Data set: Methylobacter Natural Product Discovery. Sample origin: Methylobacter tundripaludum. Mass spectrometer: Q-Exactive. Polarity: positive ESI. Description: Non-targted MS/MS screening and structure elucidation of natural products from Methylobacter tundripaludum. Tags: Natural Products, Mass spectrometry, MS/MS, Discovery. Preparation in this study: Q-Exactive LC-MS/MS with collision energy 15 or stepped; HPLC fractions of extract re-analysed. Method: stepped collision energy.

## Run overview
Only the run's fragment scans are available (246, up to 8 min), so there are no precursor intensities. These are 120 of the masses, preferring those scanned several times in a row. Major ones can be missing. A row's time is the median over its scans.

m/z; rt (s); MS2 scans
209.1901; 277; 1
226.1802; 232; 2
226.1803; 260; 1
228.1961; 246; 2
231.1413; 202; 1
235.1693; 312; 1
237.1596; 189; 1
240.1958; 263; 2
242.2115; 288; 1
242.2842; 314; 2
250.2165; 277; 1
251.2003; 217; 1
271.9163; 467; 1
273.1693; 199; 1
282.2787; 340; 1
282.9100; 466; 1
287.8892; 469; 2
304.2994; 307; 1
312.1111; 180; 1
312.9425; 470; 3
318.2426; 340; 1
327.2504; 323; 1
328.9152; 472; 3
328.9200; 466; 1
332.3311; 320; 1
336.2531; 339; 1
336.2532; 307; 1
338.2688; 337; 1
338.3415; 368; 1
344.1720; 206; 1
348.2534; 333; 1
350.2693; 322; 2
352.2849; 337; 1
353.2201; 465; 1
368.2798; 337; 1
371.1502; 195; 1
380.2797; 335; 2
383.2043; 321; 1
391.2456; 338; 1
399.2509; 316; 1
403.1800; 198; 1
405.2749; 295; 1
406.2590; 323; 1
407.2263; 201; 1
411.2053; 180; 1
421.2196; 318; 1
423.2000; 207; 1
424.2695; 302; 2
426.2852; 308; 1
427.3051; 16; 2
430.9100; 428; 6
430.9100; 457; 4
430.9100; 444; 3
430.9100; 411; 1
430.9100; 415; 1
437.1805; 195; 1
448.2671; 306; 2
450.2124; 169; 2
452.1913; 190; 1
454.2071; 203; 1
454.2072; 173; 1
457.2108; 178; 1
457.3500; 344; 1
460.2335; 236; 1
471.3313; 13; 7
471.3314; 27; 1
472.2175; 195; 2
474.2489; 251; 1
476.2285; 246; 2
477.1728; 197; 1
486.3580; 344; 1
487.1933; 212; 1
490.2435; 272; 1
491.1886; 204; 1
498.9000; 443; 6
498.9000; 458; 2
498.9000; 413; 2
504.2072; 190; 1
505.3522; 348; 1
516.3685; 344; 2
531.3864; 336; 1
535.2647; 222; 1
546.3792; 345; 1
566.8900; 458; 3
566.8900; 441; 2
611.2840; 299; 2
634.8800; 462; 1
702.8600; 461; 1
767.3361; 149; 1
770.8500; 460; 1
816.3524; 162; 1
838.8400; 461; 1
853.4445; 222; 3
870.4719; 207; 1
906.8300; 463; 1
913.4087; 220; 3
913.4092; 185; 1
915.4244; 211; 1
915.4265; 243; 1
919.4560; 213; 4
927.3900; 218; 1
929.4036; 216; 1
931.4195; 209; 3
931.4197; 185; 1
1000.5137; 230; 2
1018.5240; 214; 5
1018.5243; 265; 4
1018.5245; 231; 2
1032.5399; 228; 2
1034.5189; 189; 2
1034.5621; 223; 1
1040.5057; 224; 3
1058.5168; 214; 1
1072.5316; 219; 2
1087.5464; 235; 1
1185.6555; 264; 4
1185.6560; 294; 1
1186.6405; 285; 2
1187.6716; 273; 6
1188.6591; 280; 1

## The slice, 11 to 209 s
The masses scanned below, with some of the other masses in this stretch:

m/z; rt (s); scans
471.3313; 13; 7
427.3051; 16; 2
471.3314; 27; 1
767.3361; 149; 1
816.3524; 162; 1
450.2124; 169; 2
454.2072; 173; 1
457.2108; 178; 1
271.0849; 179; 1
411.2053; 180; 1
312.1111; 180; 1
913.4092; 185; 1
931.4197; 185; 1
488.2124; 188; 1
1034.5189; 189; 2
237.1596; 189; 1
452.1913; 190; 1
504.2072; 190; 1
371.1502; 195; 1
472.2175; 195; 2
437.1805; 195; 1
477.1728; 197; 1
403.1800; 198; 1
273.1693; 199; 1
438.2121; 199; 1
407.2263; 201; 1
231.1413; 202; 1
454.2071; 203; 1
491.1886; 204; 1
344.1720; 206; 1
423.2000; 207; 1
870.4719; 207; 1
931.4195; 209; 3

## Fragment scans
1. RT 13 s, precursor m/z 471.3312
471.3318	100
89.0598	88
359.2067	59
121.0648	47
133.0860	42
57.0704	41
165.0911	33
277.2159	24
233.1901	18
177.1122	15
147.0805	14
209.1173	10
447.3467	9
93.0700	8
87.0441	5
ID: Likely CC(C)(C)CC(C)(C)c1ccc(OCCOCCOCCOCCOCCOCCO)cc1 (C26H46O7, [M+H]+). Estimated probability 0.71. Class: Benzene and substituted derivatives.
Ranked candidates for C26H46O7 [M+H]+:
  CC(C)(C)CC(C)(C)c1ccc(OCCOCCOCCOCCOCCOCCO)cc1 71%
  not listed 29%
Peak formulas, by exact mass:
  471.3318 = precursor
  359.2067 = C18H31O7+ (piece *c1ccc(OCCOCCOCCOCCOCCOCCO)cc1)
  277.2159 = C18H29O2+ (piece *CCOCCOc1ccc(C(C)(C)CC(C)(C)C)cc1)
  233.1901 = C16H25O+ (piece *CCOc1ccc(C(C)(C)CC(C)(C)C)cc1)
  209.1173 = C12H17O3+
  165.0911 = C10H13O2+
  147.0805 = C10H11O+
  121.0648 = C8H9O+
  93.0700 = C7H9+
  87.0441 = C4H7O2+
  57.0704 = C4H9+ (piece *C(C)(C)C)

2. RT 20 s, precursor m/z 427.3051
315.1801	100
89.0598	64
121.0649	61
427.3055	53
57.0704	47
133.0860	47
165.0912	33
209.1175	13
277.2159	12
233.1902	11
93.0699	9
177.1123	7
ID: [M+H]+ of C24H42O6; best candidate, uncertain: CC(C)(C)CC(C)(C)c1ccc(OCCOCCOCCOCCOCCO)cc1. Estimated probability 0.69. Class: Benzene and substituted derivatives.
Ranked candidates for C24H42O6 [M+H]+:
  CC(C)(C)CC(C)(C)c1ccc(OCCOCCOCCOCCOCCO)cc1 69%
  not listed 31%
Peak formulas, by exact mass:
  427.3055 = precursor
  315.1801 = C16H27O6+
  277.2159 = C18H29O2+
  233.1902 = C16H25O+
  209.1175 = C12H17O3+
  165.0912 = C10H13O2+
  121.0649 = C8H9O+
  93.0699 = C7H9+
  57.0704 = C4H9+

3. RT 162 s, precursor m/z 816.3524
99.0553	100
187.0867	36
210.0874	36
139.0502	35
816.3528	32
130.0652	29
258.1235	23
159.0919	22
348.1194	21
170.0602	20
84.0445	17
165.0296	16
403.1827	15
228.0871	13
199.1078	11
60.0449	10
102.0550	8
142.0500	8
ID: Small ions: 159.0919 C10H11N2+, 142.0500 C6H8NO3+, 139.0502 C6H7N2O2+, 130.0652 C9H8N+, 102.0550 C4H8NO2+, 99.0553 C4H7N2O+, 84.0445 C4H6NO+, 60.0449 C2H6NO+. Possible markers: 159.0919 (tryptophan immonium), 130.0652 (indole methylene), 84.0445 (glutamate or glutamine fragment).

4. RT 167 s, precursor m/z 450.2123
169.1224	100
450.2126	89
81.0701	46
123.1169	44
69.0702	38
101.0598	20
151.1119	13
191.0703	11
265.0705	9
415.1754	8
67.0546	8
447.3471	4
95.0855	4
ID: Best ion formula, uncertain: C23H32NO8+. Estimated probability 0.64.
Peak formulas, by exact mass:
  450.2126 = precursor
  415.1754 = C23H27O7+ (H2O + NH3 lost)
  265.0705 = C13H13O6+
  191.0703 = C11H11O3+
  169.1224 = C10H17O2+
  151.1119 = C10H15O+
  123.1169 = C9H15+
  101.0598 = C5H9O2+
  95.0855 = C7H11+
  81.0701 = C6H9+
  69.0702 = C5H9+
  67.0546 = C5H7+

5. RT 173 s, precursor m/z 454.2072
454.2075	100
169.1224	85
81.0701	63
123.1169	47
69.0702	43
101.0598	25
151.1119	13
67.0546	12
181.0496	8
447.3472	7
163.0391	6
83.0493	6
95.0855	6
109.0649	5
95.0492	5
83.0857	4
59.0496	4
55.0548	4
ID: Ion C22H32NO9+, likely [M+NH4]+ of C22H28O9; structure open. Estimated probability 0.91.
Peak formulas, by exact mass:
  454.2075 = precursor
  181.0496 = C9H9O4+
  169.1224 = C10H17O2+
  163.0391 = C9H7O3+
  151.1119 = C10H15O+
  123.1169 = C9H15+
  109.0649 = C7H9O+
  101.0598 = C5H9O2+
  95.0855 = C7H11+
  95.0492 = C6H7O+
  83.0857 = C6H11+
  83.0493 = C5H7O+
  81.0701 = C6H9+
  69.0702 = C5H9+
  67.0546 = C5H7+
  59.0496 = C3H7O+
  55.0548 = C4H7+

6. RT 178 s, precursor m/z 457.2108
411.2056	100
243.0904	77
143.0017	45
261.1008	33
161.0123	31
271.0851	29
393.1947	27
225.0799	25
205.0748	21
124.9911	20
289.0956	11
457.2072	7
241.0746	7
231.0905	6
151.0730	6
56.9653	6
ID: Tentative formulas, best first: C20H33N4O6S+, score 0.28. Losses from the precursor: CH2O2 to 411.2056, CH2O2 + H2O to 393.1947.

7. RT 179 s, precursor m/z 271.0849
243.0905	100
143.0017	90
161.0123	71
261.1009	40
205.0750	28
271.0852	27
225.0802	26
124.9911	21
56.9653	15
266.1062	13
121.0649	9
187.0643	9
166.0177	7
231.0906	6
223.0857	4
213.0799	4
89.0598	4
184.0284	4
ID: Likely metal adduct ion. Estimated probability 0.70.

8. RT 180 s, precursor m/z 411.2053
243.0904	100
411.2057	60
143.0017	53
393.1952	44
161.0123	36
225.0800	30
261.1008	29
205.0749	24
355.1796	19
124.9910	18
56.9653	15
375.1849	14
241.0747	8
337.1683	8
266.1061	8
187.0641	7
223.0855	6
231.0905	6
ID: Likely metal adduct ion. Estimated probability 0.65.

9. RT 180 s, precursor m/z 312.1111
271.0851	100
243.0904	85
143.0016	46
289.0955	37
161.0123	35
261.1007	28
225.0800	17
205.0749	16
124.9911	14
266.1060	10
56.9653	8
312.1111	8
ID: Likely metal adduct ion. Estimated probability 0.71.

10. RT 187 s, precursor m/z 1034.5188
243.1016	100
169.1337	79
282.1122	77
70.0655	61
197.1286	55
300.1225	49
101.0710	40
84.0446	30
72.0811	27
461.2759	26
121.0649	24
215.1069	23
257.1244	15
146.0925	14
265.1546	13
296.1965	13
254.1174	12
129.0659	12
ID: Small ions: 169.1337 C9H17N2O+, 146.0925 C5H12N3O2+, 129.0659 C5H9N2O2+, 121.0649 C8H9O+, 101.0710 C4H9N2O+, 84.0446 C4H6NO+, 72.0811 C4H10N+, 70.0655 C4H8N+. Possible markers: 84.0446 (glutamate or glutamine fragment), 70.0655 (proline immonium).

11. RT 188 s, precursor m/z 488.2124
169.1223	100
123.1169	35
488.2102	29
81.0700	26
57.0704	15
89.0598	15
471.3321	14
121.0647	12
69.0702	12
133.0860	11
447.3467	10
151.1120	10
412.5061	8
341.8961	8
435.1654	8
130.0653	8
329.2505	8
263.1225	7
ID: Best ion formula, uncertain: C22H34NO11+. This ion alone may not settle the call. Estimated probability 0.80.
Peak formulas, by exact mass:
  488.2102 = precursor
  435.1654 = C22H27O9+ (2 H2O + NH3 lost)
  169.1223 = C10H17O2+
  151.1120 = C10H15O+
  133.0860 = C6H13O3+
  123.1169 = C9H15+
  121.0647 = C8H9O+
  89.0598 = C4H9O2+
  81.0700 = C6H9+
  69.0702 = C5H9+
  57.0704 = C4H9+

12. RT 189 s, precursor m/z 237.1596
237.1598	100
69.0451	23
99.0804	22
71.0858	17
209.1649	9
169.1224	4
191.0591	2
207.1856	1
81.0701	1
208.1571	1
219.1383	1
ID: Ion C13H21N2O2+, likely [M+H]+ of C13H20N2O2; structure open. Estimated probability 0.87.
Peak formulas, by exact mass:
  237.1598 = precursor
  209.1649 = C12H21N2O+ (CO lost)
  169.1224 = C10H17O2+ (C3H4N2 lost)
  99.0804 = C6H11O+
  81.0701 = C6H9+
  71.0858 = C5H11+
  69.0451 = C3H5N2+

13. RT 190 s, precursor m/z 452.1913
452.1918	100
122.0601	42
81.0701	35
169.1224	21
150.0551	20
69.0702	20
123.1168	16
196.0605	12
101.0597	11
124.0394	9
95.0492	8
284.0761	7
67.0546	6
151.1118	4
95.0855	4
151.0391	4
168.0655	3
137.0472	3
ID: Ion C22H30NO9+, likely [M+H]+ of C22H29NO9; structure open. Estimated probability 0.75.
Peak formulas, by exact mass:
  452.1918 = precursor
  284.0761 = C12H14NO7+
  196.0605 = C9H10NO4+
  169.1224 = C10H17O2+
  168.0655 = C8H10NO3+
  151.1118 = C10H15O+
  151.0391 = C8H7O3+
  150.0551 = C8H8NO2+
  124.0394 = C6H6NO2+
  123.1168 = C9H15+
  122.0601 = C7H8NO+
  101.0597 = C5H9O2+
  95.0855 = C7H11+
  95.0492 = C6H7O+
  81.0701 = C6H9+
  69.0702 = C5H9+
  67.0546 = C5H7+

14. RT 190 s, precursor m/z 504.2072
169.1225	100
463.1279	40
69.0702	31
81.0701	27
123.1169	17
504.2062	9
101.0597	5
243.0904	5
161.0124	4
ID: Small ions: 169.1225 C10H17O2+, 123.1169 C9H15+, 81.0701 C6H9+, 69.0702 C5H9+.

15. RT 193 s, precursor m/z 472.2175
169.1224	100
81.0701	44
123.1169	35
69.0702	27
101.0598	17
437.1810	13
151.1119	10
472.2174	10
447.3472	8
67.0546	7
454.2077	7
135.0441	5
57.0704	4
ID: Best ion formula, uncertain: C22H34NO10+. This ion alone may not settle the call. Estimated probability 0.68.
Peak formulas, by exact mass:
  472.2174 = precursor
  454.2077 = C22H32NO9+ (H2O lost)
  437.1810 = C22H29O9+ (H2O + NH3 lost)
  169.1224 = C10H17O2+
  151.1119 = C10H15O+
  135.0441 = C8H7O2+
  123.1169 = C9H15+
  101.0598 = C5H9O2+
  81.0701 = C6H9+
  69.0702 = C5H9+
  67.0546 = C5H7+
  57.0704 = C4H9+

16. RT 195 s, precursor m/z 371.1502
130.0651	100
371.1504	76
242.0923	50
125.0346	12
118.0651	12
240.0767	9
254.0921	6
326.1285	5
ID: Ion C22H19N4O2+, likely [M+H]+ of C22H18N4O2; structure open. Estimated probability 0.98. Class: Indoles and derivatives.
Ranked candidates for C22H18N4O2 [M+H]+:
  OC1=NC(Cc2c[nH]c3ccccc23)C(O)=NC1=Cc1c[nH]c2ccccc12 (in silico) 13%
  Scequinadoline J, CC=C1NC(=O)C(Cc2c[nH]c3ccccc23)n2c1nc1ccccc1c2=O 3%
  O=C1NC(Cc2cc3ccccc3[nH]2)C(=O)NC1=Cc1c[nH]c2ccccc12 (in silico) 3%
  not listed 81%
Peak formulas, by exact mass:
  371.1504 = precursor
  326.1285 = C21H16N3O+ (CH3NO lost)
  254.0921 = C14H12N3O2+
  242.0923 = C13H12N3O2+
  240.0767 = C13H10N3O2+
  130.0651 = C9H8N+
  125.0346 = C5H5N2O2+
  118.0651 = C8H8N+

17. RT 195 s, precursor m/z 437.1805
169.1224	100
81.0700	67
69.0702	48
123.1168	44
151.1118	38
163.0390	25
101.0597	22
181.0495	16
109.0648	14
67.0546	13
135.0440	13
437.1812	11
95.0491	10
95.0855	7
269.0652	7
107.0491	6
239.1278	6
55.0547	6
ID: Best ion formula, uncertain: C22H29O9+. Estimated probability 0.53.
Peak formulas, by exact mass:
  437.1812 = precursor
  269.0652 = C12H13O7+
  239.1278 = C13H19O4+
  181.0495 = C9H9O4+
  169.1224 = C10H17O2+
  163.0390 = C9H7O3+
  151.1118 = C10H15O+
  135.0440 = C8H7O2+
  123.1168 = C9H15+
  109.0648 = C7H9O+
  107.0491 = C7H7O+
  101.0597 = C5H9O2+
  95.0855 = C7H11+
  95.0491 = C6H7O+
  81.0700 = C6H9+
  69.0702 = C5H9+
  67.0546 = C5H7+
  55.0547 = C4H7+

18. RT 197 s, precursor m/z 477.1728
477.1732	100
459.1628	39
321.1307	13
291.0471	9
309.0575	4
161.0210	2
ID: Ion C22H30NaO10+, likely [M+Na]+ of C22H30O10; structure open. Estimated probability 0.94.
Peak formulas, by exact mass:
  477.1732 = precursor
  459.1628 = C22H28NaO9+ (H2O lost)
  321.1307 = C15H22NaO6+
  309.0575 = C12H14NaO8+
  291.0471 = C12H12NaO7+
  161.0210 = C7H6NaO3+

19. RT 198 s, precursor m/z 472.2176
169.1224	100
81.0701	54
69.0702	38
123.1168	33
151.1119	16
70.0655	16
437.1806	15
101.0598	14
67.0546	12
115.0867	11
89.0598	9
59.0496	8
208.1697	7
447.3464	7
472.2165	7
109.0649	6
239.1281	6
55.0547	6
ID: Appears at about the same time as scan 18, and the two masses fit one molecule, C22H30O10, as [M+Na]+ there and [M+NH4]+ here. The ion is then C22H34NO10+.
Peak formulas, by exact mass:
  472.2165 = precursor
  437.1806 = C22H29O9+ (H2O + NH3 lost)
  239.1281 = C13H19O4+
  208.1697 = C13H22NO+
  169.1224 = C10H17O2+
  151.1119 = C10H15O+
  123.1168 = C9H15+
  109.0649 = C7H9O+
  101.0598 = C5H9O2+
  89.0598 = C4H9O2+
  81.0701 = C6H9+
  69.0702 = C5H9+
  67.0546 = C5H7+
  59.0496 = C3H7O+
  55.0547 = C4H7+

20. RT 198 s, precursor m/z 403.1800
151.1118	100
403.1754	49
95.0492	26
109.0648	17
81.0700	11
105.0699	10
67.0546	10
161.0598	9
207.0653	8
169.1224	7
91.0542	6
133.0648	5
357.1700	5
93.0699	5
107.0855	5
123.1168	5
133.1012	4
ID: Tentative formulas, best first: C15H31O12+, score 0.39. Small ions: 151.1118 C10H15O+, 109.0648 C7H9O+, 105.0699 C8H9+, 95.0492 C6H7O+, 93.0699 C7H9+, 91.0542 C7H7+, 81.0700 C6H9+, 67.0546 C5H7+.

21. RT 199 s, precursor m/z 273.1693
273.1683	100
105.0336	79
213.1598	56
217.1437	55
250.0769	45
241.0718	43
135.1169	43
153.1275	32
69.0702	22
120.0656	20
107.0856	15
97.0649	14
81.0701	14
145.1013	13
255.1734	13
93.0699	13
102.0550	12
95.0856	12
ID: Small ions: 153.1275 C10H17O+, 135.1169 C10H15+, 107.0856 C8H11+, 97.0649 C6H9O+, 95.0856 C7H11+, 93.0699 C7H9+, 81.0701 C6H9+, 69.0702 C5H9+.

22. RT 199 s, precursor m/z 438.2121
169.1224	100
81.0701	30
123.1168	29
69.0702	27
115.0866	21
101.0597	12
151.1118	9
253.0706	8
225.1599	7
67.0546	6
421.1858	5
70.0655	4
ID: Ion C22H32NO8+, likely [M+NH4]+ of C22H28O8; structure open. Estimated probability 0.86.
Peak formulas, by exact mass:
  421.1858 = C22H29O8+ (NH3 lost)
  253.0706 = C12H13O6+
  169.1224 = C10H17O2+
  151.1118 = C10H15O+
  123.1168 = C9H15+
  101.0597 = C5H9O2+
  81.0701 = C6H9+
  69.0702 = C5H9+
  67.0546 = C5H7+

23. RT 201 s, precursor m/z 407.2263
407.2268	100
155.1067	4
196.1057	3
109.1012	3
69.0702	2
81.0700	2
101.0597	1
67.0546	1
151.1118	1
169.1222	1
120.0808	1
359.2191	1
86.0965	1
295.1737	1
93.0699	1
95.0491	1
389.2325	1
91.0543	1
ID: Small ions: 155.1067 C9H15O2+, 151.1118 C10H15O+, 120.0808 C8H10N+, 109.1012 C8H13+, 101.0597 C5H9O2+, 93.0699 C7H9+, 91.0543 C7H7+, 86.0965 C5H12N+, 81.0700 C6H9+, 69.0702 C5H9+, 67.0546 C5H7+. Possible markers: 120.0808 (phenylalanine immonium), 86.0965 (leucine or isoleucine immonium).

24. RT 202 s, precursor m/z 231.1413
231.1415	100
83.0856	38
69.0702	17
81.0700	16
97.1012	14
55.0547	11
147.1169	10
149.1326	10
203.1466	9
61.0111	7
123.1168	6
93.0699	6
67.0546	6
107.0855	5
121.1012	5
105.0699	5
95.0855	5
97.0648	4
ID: Composition C12H23O2S+; not identified further. Estimated probability 1.00.
Peak formulas, by exact mass:
  231.1415 = precursor
  203.1466 = C11H23OS+ (CO lost)
  149.1326 = C11H17+
  147.1169 = C11H15+
  123.1168 = C9H15+
  121.1012 = C9H13+
  107.0855 = C8H11+
  105.0699 = C8H9+
  97.1012 = C7H13+
  97.0648 = C6H9O+
  95.0855 = C7H11+
  93.0699 = C7H9+
  83.0856 = C6H11+
  81.0700 = C6H9+
  69.0702 = C5H9+
  67.0546 = C5H7+
  61.0111 = C2H5S+
  55.0547 = C4H7+

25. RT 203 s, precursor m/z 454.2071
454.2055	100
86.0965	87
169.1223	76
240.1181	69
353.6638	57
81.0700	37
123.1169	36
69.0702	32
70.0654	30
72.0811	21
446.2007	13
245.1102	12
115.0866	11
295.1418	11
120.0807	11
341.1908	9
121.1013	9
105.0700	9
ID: Best ion formula, uncertain: C22H32NO9+. A better scan would help confirm this. Estimated probability 0.88.
Peak formulas, by exact mass:
  454.2055 = precursor
  295.1418 = C15H21NO5+•
  169.1223 = C10H17O2+
  123.1169 = C9H15+
  121.1013 = C9H13+
  105.0700 = C8H9+
  81.0700 = C6H9+
  69.0702 = C5H9+

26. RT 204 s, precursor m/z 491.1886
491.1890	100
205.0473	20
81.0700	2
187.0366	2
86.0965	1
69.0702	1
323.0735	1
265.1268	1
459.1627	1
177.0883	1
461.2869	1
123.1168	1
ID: Ion C23H32NaO10+, likely [M+Na]+ of C23H32O10; structure open. Estimated probability 0.86.
Peak formulas, by exact mass:
  491.1890 = precursor
  459.1627 = C22H28NaO9+ (CH4O lost)
  323.0735 = C13H16NaO8+
  205.0473 = C9H10NaO4+
  187.0366 = C9H8NaO3+
  177.0883 = C9H14NaO2+
  123.1168 = C9H15+
  81.0700 = C6H9+
  69.0702 = C5H9+

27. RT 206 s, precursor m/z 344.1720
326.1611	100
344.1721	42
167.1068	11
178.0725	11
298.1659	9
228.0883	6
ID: Best ion formula, uncertain: C17H22N5O3+. Estimated probability 0.53.
Peak formulas, by exact mass:
  344.1721 = precursor
  326.1611 = C17H20N5O2+ (H2O lost)
  298.1659 = C16H20N5O+ (CH2O2 lost)
  228.0883 = C11H10N5O+
  178.0725 = C7H8N5O+
  167.1068 = C10H15O2+

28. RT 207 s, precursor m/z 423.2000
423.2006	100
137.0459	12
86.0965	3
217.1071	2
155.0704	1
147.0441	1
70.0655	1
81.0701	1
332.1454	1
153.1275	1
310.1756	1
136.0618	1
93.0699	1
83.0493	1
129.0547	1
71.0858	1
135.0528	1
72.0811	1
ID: Small ions: 155.0704 C8H11O3+, 153.1275 C10H17O+, 129.0547 C6H9O3+, 93.0699 C7H9+, 86.0965 C5H12N+, 83.0493 C5H7O+, 81.0701 C6H9+, 72.0811 C4H10N+, 71.0858 C5H11+, 70.0655 C4H8N+. Possible markers: 86.0965 (leucine or isoleucine immonium).

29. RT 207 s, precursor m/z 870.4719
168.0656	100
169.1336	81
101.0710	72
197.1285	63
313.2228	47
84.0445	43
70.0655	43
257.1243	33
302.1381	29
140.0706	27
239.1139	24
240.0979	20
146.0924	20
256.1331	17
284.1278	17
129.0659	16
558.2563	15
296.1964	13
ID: Small ions: 169.1336 C9H17N2O+, 168.0656 C8H10NO3+, 146.0924 C5H12N3O2+, 140.0706 C7H10NO2+, 129.0659 C5H9N2O2+, 101.0710 C4H9N2O+, 84.0445 C4H6NO+, 70.0655 C4H8N+. Possible markers: 84.0445 (glutamate or glutamine fragment), 70.0655 (proline immonium).

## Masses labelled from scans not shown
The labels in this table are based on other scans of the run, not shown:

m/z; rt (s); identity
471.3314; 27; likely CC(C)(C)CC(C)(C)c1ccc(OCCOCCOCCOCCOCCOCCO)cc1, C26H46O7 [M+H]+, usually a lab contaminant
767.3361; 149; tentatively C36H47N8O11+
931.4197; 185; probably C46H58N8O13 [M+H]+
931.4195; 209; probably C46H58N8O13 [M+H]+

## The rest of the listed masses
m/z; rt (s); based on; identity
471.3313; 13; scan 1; likely CC(C)(C)CC(C)(C)c1ccc(OCCOCCOCCOCCOCCOCCO)cc1, C26H46O7 [M+H]+, usually a lab contaminant
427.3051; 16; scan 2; tentatively CC(C)(C)CC(C)(C)c1ccc(OCCOCCOCCOCCOCCO)cc1, C24H42O6 [M+H]+, usually a lab contaminant
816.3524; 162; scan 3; no label
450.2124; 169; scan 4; tentatively C23H32NO8+
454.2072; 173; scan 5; probably C22H28O9 [M+NH4]+
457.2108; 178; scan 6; no label
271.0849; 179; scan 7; probably a metal adduct ion
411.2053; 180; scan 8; probably a metal adduct ion
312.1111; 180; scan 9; probably a metal adduct ion
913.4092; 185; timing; probably [M+H-H2O]+ of the molecule that gives 931.4197 (C46H58N8O13)
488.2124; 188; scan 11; tentatively C22H34NO11+
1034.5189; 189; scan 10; no label
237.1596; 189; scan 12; probably C13H20N2O2 [M+H]+
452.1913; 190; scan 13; probably C22H29NO9 [M+H]+
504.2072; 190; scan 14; no label
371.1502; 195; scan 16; probably C22H18N4O2 [M+H]+
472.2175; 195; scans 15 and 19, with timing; probably [M+NH4]+ of the molecule that gives 477.1728 (C22H30O10)
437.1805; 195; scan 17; tentatively C22H29O9+
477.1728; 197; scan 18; probably C22H30O10 [M+Na]+
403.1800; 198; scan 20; no label
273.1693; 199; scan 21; no label
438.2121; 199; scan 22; probably C22H28O8 [M+NH4]+
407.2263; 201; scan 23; no label
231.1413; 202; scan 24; C12H23O2S+
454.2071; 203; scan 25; tentatively C22H32NO9+
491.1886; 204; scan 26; probably C23H32O10 [M+Na]+
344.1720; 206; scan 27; tentatively C17H22N5O3+
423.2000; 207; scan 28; no label
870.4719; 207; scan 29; no label

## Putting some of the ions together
- At 185 s, 2 masses probably come from one molecule, C46H58N8O13: 931.4197 [M+H]+ and 913.4092 [M+H-H2O]+.
- At 197 s, 2 masses probably come from one molecule, C22H30O10: 477.1728 [M+Na]+ and 472.2175 [M+NH4]+.